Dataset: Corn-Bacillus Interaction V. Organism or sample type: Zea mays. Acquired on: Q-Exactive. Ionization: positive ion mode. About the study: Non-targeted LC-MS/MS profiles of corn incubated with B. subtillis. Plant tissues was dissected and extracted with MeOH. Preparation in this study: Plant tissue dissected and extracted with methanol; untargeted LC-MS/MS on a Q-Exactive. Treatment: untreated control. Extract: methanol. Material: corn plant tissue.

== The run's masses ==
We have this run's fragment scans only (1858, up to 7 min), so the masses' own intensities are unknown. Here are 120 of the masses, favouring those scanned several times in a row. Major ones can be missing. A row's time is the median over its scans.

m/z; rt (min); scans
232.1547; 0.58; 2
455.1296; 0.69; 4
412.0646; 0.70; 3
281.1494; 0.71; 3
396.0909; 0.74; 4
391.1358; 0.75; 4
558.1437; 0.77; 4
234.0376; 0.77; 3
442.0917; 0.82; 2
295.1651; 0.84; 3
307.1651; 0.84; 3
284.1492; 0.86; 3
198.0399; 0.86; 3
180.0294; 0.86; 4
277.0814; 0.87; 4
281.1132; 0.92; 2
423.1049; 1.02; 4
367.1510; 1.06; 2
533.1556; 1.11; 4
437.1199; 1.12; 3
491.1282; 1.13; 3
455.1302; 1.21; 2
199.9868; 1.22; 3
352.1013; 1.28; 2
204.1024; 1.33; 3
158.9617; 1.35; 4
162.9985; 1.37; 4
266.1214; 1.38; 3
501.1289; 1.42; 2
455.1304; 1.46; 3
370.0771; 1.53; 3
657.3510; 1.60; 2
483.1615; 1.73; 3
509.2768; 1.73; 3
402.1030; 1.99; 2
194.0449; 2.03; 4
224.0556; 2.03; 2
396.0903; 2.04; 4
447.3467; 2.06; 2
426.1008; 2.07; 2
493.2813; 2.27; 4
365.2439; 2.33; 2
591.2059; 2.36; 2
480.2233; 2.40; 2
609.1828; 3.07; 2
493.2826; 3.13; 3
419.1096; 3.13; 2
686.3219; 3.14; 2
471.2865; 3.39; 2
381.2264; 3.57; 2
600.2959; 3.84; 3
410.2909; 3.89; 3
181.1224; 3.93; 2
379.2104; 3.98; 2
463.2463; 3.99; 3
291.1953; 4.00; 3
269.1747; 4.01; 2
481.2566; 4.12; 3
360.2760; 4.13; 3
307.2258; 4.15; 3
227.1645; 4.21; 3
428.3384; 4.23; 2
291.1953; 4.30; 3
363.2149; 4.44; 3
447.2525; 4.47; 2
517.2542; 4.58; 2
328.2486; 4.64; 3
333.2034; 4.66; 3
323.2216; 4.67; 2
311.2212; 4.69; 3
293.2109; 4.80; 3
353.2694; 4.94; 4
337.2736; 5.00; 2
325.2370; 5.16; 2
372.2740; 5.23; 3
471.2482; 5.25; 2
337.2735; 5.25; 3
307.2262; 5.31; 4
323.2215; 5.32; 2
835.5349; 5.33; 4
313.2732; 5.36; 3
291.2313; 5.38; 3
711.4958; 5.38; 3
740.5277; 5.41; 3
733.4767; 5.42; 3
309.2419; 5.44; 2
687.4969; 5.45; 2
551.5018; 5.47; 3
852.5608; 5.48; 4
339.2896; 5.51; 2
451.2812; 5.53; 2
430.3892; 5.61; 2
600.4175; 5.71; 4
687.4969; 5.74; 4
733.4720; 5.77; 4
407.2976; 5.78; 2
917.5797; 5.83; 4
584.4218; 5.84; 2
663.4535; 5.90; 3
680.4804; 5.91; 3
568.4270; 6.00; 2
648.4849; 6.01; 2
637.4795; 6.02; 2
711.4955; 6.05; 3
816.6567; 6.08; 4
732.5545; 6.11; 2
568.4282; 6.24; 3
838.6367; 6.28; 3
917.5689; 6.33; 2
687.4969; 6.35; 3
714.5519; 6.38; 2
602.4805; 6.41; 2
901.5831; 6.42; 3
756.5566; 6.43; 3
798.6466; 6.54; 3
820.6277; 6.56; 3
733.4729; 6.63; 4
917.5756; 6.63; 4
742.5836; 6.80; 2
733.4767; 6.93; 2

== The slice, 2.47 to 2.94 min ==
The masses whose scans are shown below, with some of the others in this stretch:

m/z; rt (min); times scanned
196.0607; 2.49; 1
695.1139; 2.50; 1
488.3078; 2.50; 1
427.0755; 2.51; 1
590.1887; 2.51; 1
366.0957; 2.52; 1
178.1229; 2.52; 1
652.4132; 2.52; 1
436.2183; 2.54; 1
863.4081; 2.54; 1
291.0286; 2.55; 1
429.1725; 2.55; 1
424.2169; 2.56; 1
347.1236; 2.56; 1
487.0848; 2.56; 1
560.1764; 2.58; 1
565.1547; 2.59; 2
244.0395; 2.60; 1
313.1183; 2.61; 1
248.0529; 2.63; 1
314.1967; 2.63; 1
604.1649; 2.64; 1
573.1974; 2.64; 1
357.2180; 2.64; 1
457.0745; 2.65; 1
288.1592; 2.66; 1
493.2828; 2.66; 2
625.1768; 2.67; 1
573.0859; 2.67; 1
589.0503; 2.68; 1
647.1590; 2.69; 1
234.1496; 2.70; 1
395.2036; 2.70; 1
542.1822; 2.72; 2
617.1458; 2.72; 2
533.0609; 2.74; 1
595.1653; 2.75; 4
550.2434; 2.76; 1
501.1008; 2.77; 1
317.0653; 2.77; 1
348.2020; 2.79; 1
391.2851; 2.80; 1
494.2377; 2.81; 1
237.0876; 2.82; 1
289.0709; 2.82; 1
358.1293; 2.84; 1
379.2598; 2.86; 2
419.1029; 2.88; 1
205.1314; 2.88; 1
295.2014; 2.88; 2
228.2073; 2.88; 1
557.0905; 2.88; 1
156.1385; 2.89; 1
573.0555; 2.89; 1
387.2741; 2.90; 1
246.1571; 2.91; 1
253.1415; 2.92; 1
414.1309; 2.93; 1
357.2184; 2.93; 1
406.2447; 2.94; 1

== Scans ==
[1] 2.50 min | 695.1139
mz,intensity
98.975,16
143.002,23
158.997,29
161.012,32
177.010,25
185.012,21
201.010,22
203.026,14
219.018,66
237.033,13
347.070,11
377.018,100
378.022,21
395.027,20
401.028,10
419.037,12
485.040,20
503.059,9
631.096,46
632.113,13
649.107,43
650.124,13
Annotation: Neutral losses: CH2O2 to 649.107, CH2O2 + H2O to 631.096. Tentative formulas, best first: C26H33O18P2+ 0.16. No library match.

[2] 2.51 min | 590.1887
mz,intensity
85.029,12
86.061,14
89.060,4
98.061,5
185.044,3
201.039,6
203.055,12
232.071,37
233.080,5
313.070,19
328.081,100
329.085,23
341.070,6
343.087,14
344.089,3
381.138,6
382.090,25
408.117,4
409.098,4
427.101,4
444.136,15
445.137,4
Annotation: Ion formula probably C28H32NO13+. Confidence 0.59.
Fragment ions:
- 427.101 = C22H19O9+
- 409.098 = C15H21O13+
- 382.090 = C20H16NO7+
- 381.138 = C15H25O11+
- 343.087 = C11H19O12+
- 341.070 = C11H17O12+
- 328.081 = C17H14NO6+
- 313.070 = C17H13O6+
- 233.080 = C13H13O4+
- 203.055 = C8H11O6+
- 201.039 = C8H9O6+
- 98.061 = C5H8NO+
- 89.060 = C4H9O2+
- 86.061 = C4H8NO+
- 85.029 = C4H5O2+

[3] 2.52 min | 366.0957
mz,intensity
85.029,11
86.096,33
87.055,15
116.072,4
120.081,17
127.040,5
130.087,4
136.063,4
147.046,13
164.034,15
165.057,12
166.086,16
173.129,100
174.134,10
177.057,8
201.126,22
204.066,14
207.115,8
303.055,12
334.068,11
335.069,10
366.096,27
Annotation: Ion formula probably C18H17NNaO6+.

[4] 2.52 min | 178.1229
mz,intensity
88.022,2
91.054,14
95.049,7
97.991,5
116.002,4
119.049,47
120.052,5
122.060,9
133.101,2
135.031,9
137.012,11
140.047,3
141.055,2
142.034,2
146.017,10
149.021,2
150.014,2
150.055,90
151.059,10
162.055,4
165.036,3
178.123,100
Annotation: Composition C11H16NO+; not identified further.

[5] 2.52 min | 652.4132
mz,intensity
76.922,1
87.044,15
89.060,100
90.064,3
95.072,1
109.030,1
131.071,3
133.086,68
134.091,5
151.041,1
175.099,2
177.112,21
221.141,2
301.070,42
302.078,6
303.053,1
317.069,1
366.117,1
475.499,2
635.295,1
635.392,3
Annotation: Likely HO-PEG14-OH, OCCOCCOCCOCCOCCOCCOCCOCCOCCOCCOCCOCCOCCOCCO (C28H58O15, [M+NH4]+). Confidence 0.83.
Structure candidates for C28H58O15 [M+NH4]+, most likely first:
- HO-PEG14-OH, OCCOCCOCCOCCOCCOCCOCCOCCOCCOCCOCCOCCOCCOCCO, p=83%
- other, p=17%
Fragment ions:
- 177.112 = C8H17O4+ (piece *CCOCCOCCOCCO)
- 133.086 = C6H13O3+ (piece *CCOCCOCCO)
- 89.060 = C4H9O2+ (piece *CCOCCO)
- 87.044 = C4H7O2+

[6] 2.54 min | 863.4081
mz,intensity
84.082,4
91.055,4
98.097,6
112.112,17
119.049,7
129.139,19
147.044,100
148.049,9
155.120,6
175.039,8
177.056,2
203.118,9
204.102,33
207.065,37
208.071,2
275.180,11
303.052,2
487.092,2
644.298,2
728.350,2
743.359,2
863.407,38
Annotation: By mass alone: 129.139 C7H17N2+, 112.112 C7H14N+, 98.097 C6H12N+. Formula: undetermined. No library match.

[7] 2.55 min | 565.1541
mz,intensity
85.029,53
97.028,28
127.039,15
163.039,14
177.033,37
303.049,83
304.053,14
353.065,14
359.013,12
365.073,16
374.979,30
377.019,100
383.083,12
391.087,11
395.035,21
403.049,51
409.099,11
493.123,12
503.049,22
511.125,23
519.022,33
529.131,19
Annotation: Ion C26H29O14+, likely [M+H]+ of C26H28O14; structure open. Confidence 0.94.
Fragment ions:
- 529.131 = C26H25O12+ (loss of 2 H2O)
- 511.125 = C26H23O11+ (loss of 3 H2O)
- 409.099 = C15H21O13+
- 403.049 = C15H15O13+
- 391.087 = C15H19O12+
- 383.083 = C13H19O13+
- 365.073 = C13H17O12+
- 353.065 = C19H13O7+
- 303.049 = C15H11O7+
- 163.039 = C9H7O3+
- 127.039 = C6H7O3+
- 97.028 = C5H5O2+
- 85.029 = C4H5O2+

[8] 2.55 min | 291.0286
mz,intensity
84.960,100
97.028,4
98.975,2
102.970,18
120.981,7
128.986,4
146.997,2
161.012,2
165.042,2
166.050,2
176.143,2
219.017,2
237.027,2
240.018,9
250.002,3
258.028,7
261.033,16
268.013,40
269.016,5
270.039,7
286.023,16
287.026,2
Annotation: Likely calcium adduct ion: CaC11H11N2O5+. Confidence 0.65.

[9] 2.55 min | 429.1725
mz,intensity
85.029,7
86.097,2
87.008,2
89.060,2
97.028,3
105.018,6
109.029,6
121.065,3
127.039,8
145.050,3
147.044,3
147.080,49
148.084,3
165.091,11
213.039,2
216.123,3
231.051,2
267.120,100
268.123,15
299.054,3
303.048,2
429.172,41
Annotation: Ion C18H30NaO10+, likely [M+Na]+ of C18H30O10; structure open. This ion alone may not settle the call. Confidence 0.92.
Fragment ions:
- 429.172 = C18H30NaO10+ (precursor)
- 267.120 = C12H20NaO5+
- 165.091 = C10H13O2+
- 147.080 = C10H11O+
- 127.039 = C6H7O3+
- 109.029 = C6H5O2+
- 105.018 = C3H5O4+
- 85.029 = C4H5O2+

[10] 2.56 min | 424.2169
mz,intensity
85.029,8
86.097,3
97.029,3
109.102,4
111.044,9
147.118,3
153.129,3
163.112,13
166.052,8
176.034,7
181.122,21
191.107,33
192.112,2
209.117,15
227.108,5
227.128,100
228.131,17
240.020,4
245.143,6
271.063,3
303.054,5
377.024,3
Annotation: Elutes with scan 9, and the two masses fit one molecule, C18H30O10, as [M+Na]+ there and [M+NH4]+ here. That would make the ion C18H34NO10+.
Fragment ions:
- 227.128 = C12H19O4+
- 227.108 = C15H15O2+
- 209.117 = C12H17O3+
- 191.107 = C12H15O2+
- 181.122 = C11H17O2+
- 176.034 = C9H6NO3+
- 163.112 = C11H15O+
- 111.044 = C6H7O2+
- 109.102 = C8H13+
- 85.029 = C4H5O2+

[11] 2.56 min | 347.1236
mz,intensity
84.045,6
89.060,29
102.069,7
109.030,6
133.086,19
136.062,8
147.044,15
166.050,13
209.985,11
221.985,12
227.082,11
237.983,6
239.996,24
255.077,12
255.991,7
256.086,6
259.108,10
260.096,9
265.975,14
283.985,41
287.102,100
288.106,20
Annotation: Ion C17H19N2O6+, likely [M+H]+ of C17H18N2O6; structure open. Confidence 0.82.
Fragment ions:
- 287.102 = C15H15N2O4+ (loss of C2H4O2)
- 259.108 = C14H15N2O3+ (loss of C3H4O3)
- 255.077 = C14H11N2O3+ (loss of C3H8O3)
- 227.082 = C13H11N2O2+
- 166.050 = C8H8NO3+
- 147.044 = C9H7O2+
- 133.086 = C6H13O3+
- 89.060 = C4H9O2+
- 84.045 = C4H6NO+

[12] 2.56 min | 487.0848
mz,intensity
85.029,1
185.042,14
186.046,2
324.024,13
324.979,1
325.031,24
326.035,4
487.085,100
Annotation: [M+Na]+ of C21H20O12; a weak lead is Hyperoside, O=c1c(OC2OC(CO)C(O)C(O)C2O)c(-c2ccc(O)c(O)c2)oc2cc(O)cc(O)c12 or something close to it. Confidence 0.64.
Fragment ions:
- 487.085 = C21H20NaO12+ (precursor)
- 325.031 = C15H10NaO7+
- 324.024 = C15H9NaO7+•
- 185.042 = C6H10NaO5+

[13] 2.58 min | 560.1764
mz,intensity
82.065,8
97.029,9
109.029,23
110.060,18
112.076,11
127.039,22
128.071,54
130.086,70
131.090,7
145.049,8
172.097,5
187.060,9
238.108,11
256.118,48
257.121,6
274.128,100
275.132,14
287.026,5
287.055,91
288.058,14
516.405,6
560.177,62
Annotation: Ion C27H30NO12+, likely [M+H]+ of C27H29NO12; structure open. Confidence 0.80.
Fragment ions:
- 560.177 = C27H30NO12+ (precursor)
- 287.055 = C15H11O6+
- 287.026 = C7H11O12+
- 274.128 = C12H20NO6+
- 256.118 = C12H18NO5+
- 238.108 = C12H16NO4+
- 187.060 = C8H11O5+
- 172.097 = C8H14NO3+
- 145.049 = C6H9O4+
- 130.086 = C6H12NO2+
- 128.071 = C6H10NO2+
- 127.039 = C6H7O3+
- 112.076 = C6H10NO+
- 110.060 = C6H8NO+
- 109.029 = C6H5O2+
- 97.029 = C5H5O2+
- 82.065 = C5H8N+

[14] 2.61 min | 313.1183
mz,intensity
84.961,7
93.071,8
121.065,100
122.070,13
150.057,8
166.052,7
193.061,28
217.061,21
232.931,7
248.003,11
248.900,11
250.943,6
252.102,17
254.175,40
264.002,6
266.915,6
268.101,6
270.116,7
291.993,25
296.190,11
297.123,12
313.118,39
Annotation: Ion C17H17N2O4+, likely [M+H]+ of C17H16N2O4; structure open. Confidence 0.84.
Structure candidates, most likely first:
- O=C1COc2cc(C(=O)NC3CCCc4occc43)ccc2N1 as [M+H]+, p=11%
- Miraxanthin-III, O=C(O)C1=CC(=CC=NCCc2ccc(O)cc2)CC(C(=O)O)N1 as [M+H-H2O]+, p=5%
- O=C(C=Cc1ccc([N+](=O)[O-])cc1)NCCc1ccc(O)cc1 as [M+H]+, p=3%
- other, p=81%
Fragment ions:
- 313.118 = C17H17N2O4+ (precursor)
- 252.102 = C16H14NO2+ (loss of CH3NO2)
- 217.061 = C11H9N2O3+ (loss of C6H8O)
- 193.061 = C9H9N2O3+
- 121.065 = C8H9O+
- 93.071 = C7H9+

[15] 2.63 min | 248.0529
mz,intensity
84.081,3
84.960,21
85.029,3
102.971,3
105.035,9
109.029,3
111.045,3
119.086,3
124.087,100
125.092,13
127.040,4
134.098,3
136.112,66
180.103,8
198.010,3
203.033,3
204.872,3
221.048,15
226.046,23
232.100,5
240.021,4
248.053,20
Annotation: Composition C10H11NNaO5+; not identified further. This ion alone may not settle the call. Much of the strong signal is not assigned to this ion.

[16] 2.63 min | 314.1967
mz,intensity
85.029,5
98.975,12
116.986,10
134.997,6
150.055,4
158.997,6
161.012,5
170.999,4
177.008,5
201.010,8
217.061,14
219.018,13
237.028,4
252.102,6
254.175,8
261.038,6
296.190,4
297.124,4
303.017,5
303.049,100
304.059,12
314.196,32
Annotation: Ion formula probably C16H28NO5+. A better scan would help confirm this. Much of the strong signal is not assigned to this ion.

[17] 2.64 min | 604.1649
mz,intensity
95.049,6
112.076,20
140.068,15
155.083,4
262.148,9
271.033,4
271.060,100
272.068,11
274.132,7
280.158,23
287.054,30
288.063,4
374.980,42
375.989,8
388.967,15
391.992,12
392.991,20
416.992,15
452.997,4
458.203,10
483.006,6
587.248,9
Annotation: Ion formula probably C28H30NO14+. A better scan would help confirm this. Confidence 0.70.
Fragment ions:
- 287.054 = C15H11O6+
- 272.068 = C15H12O5+•
- 271.060 = C15H11O5+
- 112.076 = C6H10NO+
- 95.049 = C6H7O+

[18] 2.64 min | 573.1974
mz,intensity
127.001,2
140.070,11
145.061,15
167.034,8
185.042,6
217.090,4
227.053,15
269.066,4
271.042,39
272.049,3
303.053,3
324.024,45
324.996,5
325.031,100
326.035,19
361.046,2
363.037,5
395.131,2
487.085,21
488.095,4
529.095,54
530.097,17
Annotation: Ion C27H34NaO12+, likely [M+Na]+ of C27H34O12; structure open. A better scan would help confirm this. Confidence 0.73.
Fragment ions:
- 487.085 = C21H20NaO12+ (loss of C6H14)
- 363.037 = C16H11O10+
- 325.031 = C15H10NaO7+
- 324.024 = C15H9NaO7+•
- 271.042 = C9H12NaO8+
- 227.053 = C8H12NaO6+
- 185.042 = C6H10NaO5+
- 167.034 = C8H7O4+

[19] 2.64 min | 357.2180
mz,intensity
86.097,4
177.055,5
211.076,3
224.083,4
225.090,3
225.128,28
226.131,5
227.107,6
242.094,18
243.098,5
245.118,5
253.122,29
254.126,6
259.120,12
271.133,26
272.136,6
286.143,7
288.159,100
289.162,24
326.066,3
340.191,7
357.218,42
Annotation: Tentative formulas, best first: C21H29N2O3+ 0.87. The first would be C21H28N2O3 as [M+H]+. If C21H29N2O3+: assigned ions: 340.191 C21H26NO3+, 288.159 C17H22NO3+, 286.143 C17H20NO3+, 271.133 C17H19O3+, 253.122 C17H17O2+, 245.118 C15H17O3+, 227.107 C15H15O2+, 225.128 C16H17O+, 177.055 C10H9O3+, 86.097 C5H12N+. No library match.

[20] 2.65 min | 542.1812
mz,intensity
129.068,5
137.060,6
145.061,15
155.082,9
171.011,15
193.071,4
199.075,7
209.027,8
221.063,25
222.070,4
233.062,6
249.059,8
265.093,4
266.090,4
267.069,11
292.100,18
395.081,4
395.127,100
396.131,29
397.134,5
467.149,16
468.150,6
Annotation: Neutral losses: C2H5NO2 to 467.149. By mass alone: 145.061 C5H9N2O3+. Tentative formulas, best first: C23H32N3O10S+ 0.09. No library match.

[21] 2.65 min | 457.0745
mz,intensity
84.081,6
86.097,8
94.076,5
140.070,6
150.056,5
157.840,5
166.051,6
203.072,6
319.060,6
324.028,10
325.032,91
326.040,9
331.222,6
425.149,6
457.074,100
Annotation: [M+Na]+ of C20H18O11; a weak lead is avicularin, O=c1c(OC2OC(CO)C(O)C2O)c(-c2ccc(O)c(O)c2)oc2cc(O)cc(O)c12 or something close to it. Confidence 0.60.
Structure candidates for C20H18O11 [M+Na]+, most likely first:
- avicularin, O=c1c(OC2OC(CO)C(O)C2O)c(-c2ccc(O)c(O)c2)oc2cc(O)cc(O)c12, p=39%
- O=c1cc(-c2ccc(O)c(O)c2)oc2cc(O)c(OC3OC(CO)C(O)C3O)c(O)c12, p=9%
- O=c1c(O)c(-c2ccc(OC3C(CO)OC(O)C3O)c(O)c2)oc2cc(O)cc(O)c12, p=4%
- other, p=48%
Fragment ions:
- 457.074 = C20H18NaO11+ (precursor)
- 325.032 = C15H10NaO7+

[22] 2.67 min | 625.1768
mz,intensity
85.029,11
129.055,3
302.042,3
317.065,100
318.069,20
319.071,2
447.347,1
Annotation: Neutral formula C28H32O16 ([M+H]+); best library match isorhamnetin-3-O-rutinoside, SMILES C1(COC2OC(C)C(O)C(O)C2O)OC(Oc2c(-c3ccc(O)c(OC)c3)oc3cc(O)cc(O)c3c2=O)C(O)C(O)C1O. Could also be Isorhamnetin 3-O-neohesperidoside (COc1cc(-c2oc3cc(O)cc(O)c3c(=O)c2OC2OC(CO)C(O)C(O)C2OC2OC(C)C(O)C(O)C2O)ccc1O).
Fragment ions:
- 317.065 = C16H13O7+
- 129.055 = C6H9O3+
- 85.029 = C4H5O2+

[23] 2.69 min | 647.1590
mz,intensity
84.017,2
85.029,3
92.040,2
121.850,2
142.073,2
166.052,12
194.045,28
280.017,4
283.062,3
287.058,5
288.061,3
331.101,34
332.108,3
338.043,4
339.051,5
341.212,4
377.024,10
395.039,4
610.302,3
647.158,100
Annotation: Elutes with scan 22, and the two masses fit one molecule, C28H32O16, as [M+H]+ there and [M+Na]+ here. Going by this scan only: COc1cc(-c2oc3cc(O)cc(O)c3c(=O)c2OCC2OC(OC3OC(C)C(O)C(O)C3O)C(O)C(O)C2O)ccc1O or a close isomer (C28H32O16, [M+Na]+). Confidence 0.92.
Fragment ions:
- 647.158 = C28H32NaO16+ (precursor)
- 395.039 = C18H12NaO9+
- 341.212 = C22H29O3+
- 339.051 = C18H11O7+
- 338.043 = C18H10O7+•
- 283.062 = C7H16NaO10+
- 85.029 = C4H5O2+

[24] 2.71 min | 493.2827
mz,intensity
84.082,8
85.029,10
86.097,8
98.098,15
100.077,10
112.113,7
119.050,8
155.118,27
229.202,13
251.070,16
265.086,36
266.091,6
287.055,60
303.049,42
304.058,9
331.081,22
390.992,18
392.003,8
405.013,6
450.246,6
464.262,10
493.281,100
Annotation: Composition C28H37N4O4+; not identified further. A better scan would help confirm this.

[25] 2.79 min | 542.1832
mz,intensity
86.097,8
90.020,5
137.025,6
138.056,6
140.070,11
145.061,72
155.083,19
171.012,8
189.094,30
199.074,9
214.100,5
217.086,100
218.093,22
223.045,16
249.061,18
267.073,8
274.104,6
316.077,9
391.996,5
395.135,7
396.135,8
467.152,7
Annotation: By mass alone: 145.061 C5H9N2O3+, 138.056 C7H8NO2+, 86.097 C5H12N+. Formula: undetermined. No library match.

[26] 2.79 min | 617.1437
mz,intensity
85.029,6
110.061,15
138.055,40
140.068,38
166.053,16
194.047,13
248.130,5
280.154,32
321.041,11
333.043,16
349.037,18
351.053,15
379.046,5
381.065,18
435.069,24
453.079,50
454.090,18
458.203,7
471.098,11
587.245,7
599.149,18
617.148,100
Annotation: [M+Na]+ of C27H30O15; probably 2''-O-rhamnosylisoorietin, CC1OC(OC2C(c3c(O)cc4oc(-c5ccc(O)c(O)c5)cc(=O)c4c3O)OC(CO)C(O)C2O)C(O)C(O)C1O or a near isomer.

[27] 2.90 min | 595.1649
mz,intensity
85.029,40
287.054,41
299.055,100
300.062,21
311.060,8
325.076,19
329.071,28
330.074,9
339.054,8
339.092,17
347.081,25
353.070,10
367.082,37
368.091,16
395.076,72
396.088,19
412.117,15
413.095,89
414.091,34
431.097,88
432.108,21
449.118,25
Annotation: Comes out with scan 26, and the two masses fit one molecule, C27H30O15, as [M+Na]+ there and [M+H]+ here. So this ion is probably C27H31O15+.
Fragment ions:
- 431.097 = C21H19O10+
- 413.095 = C14H21O14+
- 412.117 = C22H20O8+•
- 396.088 = C14H20O13+•
- 368.091 = C20H16O7+•
- 367.082 = C20H15O7+
- 353.070 = C12H17O12+
- 347.081 = C10H19O13+
- 339.092 = C12H19O11+
- 339.054 = C11H15O12+
- 329.071 = C10H17O12+
- 325.076 = C11H17O11+
- 311.060 = C10H15O11+
- 300.062 = C16H12O6+•
- 299.055 = C16H11O6+
- 287.054 = C15H11O6+
- 85.029 = C4H5O2+

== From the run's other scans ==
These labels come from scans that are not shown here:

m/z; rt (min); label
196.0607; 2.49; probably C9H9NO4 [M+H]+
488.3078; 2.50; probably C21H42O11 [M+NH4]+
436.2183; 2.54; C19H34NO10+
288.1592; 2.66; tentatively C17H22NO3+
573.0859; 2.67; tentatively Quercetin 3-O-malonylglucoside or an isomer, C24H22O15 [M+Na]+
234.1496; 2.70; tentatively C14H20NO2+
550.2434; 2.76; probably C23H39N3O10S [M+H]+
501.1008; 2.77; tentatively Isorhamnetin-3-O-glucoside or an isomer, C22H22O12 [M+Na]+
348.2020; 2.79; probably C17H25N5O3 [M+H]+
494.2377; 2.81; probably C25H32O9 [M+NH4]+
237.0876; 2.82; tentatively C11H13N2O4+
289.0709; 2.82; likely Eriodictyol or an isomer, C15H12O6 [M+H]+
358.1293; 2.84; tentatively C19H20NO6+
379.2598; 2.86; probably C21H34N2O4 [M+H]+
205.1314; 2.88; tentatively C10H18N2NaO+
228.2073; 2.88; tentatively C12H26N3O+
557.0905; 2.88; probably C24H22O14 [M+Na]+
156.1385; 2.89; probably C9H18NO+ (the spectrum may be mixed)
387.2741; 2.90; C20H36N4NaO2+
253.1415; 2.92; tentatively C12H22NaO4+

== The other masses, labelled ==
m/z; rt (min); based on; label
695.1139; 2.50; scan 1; unknown
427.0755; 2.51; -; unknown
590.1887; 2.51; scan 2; tentatively C28H32NO13+
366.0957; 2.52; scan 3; tentatively C18H17NNaO6+
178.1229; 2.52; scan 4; probably C11H16NO+
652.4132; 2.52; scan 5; likely HO-PEG14-OH, C28H58O15 [M+NH4]+, usually a lab contaminant
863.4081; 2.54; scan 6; unknown
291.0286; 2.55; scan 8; probably a calcium adduct ion
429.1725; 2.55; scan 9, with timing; probably [M+Na]+ of the molecule that gives 424.2169 (C18H30O10)
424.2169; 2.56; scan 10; probably C18H30O10 [M+NH4]+
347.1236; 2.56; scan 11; probably C17H18N2O6 [M+H]+
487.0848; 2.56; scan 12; tentatively Hyperoside or an isomer, C21H20O12 [M+Na]+
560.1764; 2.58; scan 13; probably C27H29NO12 [M+H]+
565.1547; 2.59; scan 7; probably C26H28O14 [M+H]+
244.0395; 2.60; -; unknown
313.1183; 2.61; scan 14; probably C17H16N2O4 [M+H]+
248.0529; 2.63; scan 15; probably C10H11NNaO5+ (the spectrum may be mixed)
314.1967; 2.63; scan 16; tentatively C16H28NO5+ (the spectrum may be mixed)
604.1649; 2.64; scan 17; tentatively C28H30NO14+
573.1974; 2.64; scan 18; probably C27H34O12 [M+Na]+
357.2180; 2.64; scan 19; unknown
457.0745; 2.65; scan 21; tentatively avicularin or an isomer, C20H18O11 [M+Na]+
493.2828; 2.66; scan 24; probably C28H37N4O4+
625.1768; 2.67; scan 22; putatively isorhamnetin-3-O-rutinoside or an isomer, C28H32O16 [M+H]+
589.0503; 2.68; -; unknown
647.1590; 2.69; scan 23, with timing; COc1cc(-c2oc3cc(O)cc(O)c3c(=O)c2OCC2OC(OC3OC(C)C(O)C(O)C3O)C(O)C(O)C2O)ccc1O or an isomer, C28H32O16 [M+Na]+, though it may just be [M+Na]+ of the molecule that gives 625.1768 (putatively isorhamnetin-3-O-rutinoside or an isomer)
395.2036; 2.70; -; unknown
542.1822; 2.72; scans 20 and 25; unknown
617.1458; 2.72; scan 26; likely 2''-O-rhamnosylisoorietin or an isomer, C27H30O15 [M+Na]+
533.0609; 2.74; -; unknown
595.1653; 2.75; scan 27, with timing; probably [M+H]+ of the molecule that gives 617.1458 (likely 2''-O-rhamnosylisoorietin or an isomer)
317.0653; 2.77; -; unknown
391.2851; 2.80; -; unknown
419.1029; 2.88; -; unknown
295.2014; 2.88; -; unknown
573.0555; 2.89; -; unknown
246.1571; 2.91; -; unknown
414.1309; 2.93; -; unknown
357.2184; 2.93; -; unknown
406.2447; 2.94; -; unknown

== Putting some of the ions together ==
- At 2.56 min, 2 masses probably come from one molecule, C18H30O10: 424.2169 [M+NH4]+ and 429.1725 [M+Na]+.
- At 2.72 min, 2 masses probably come from one molecule, likely 2''-O-rhamnosylisoorietin or an isomer (C27H30O15): 617.1458 [M+Na]+ and 595.1653 [M+H]+.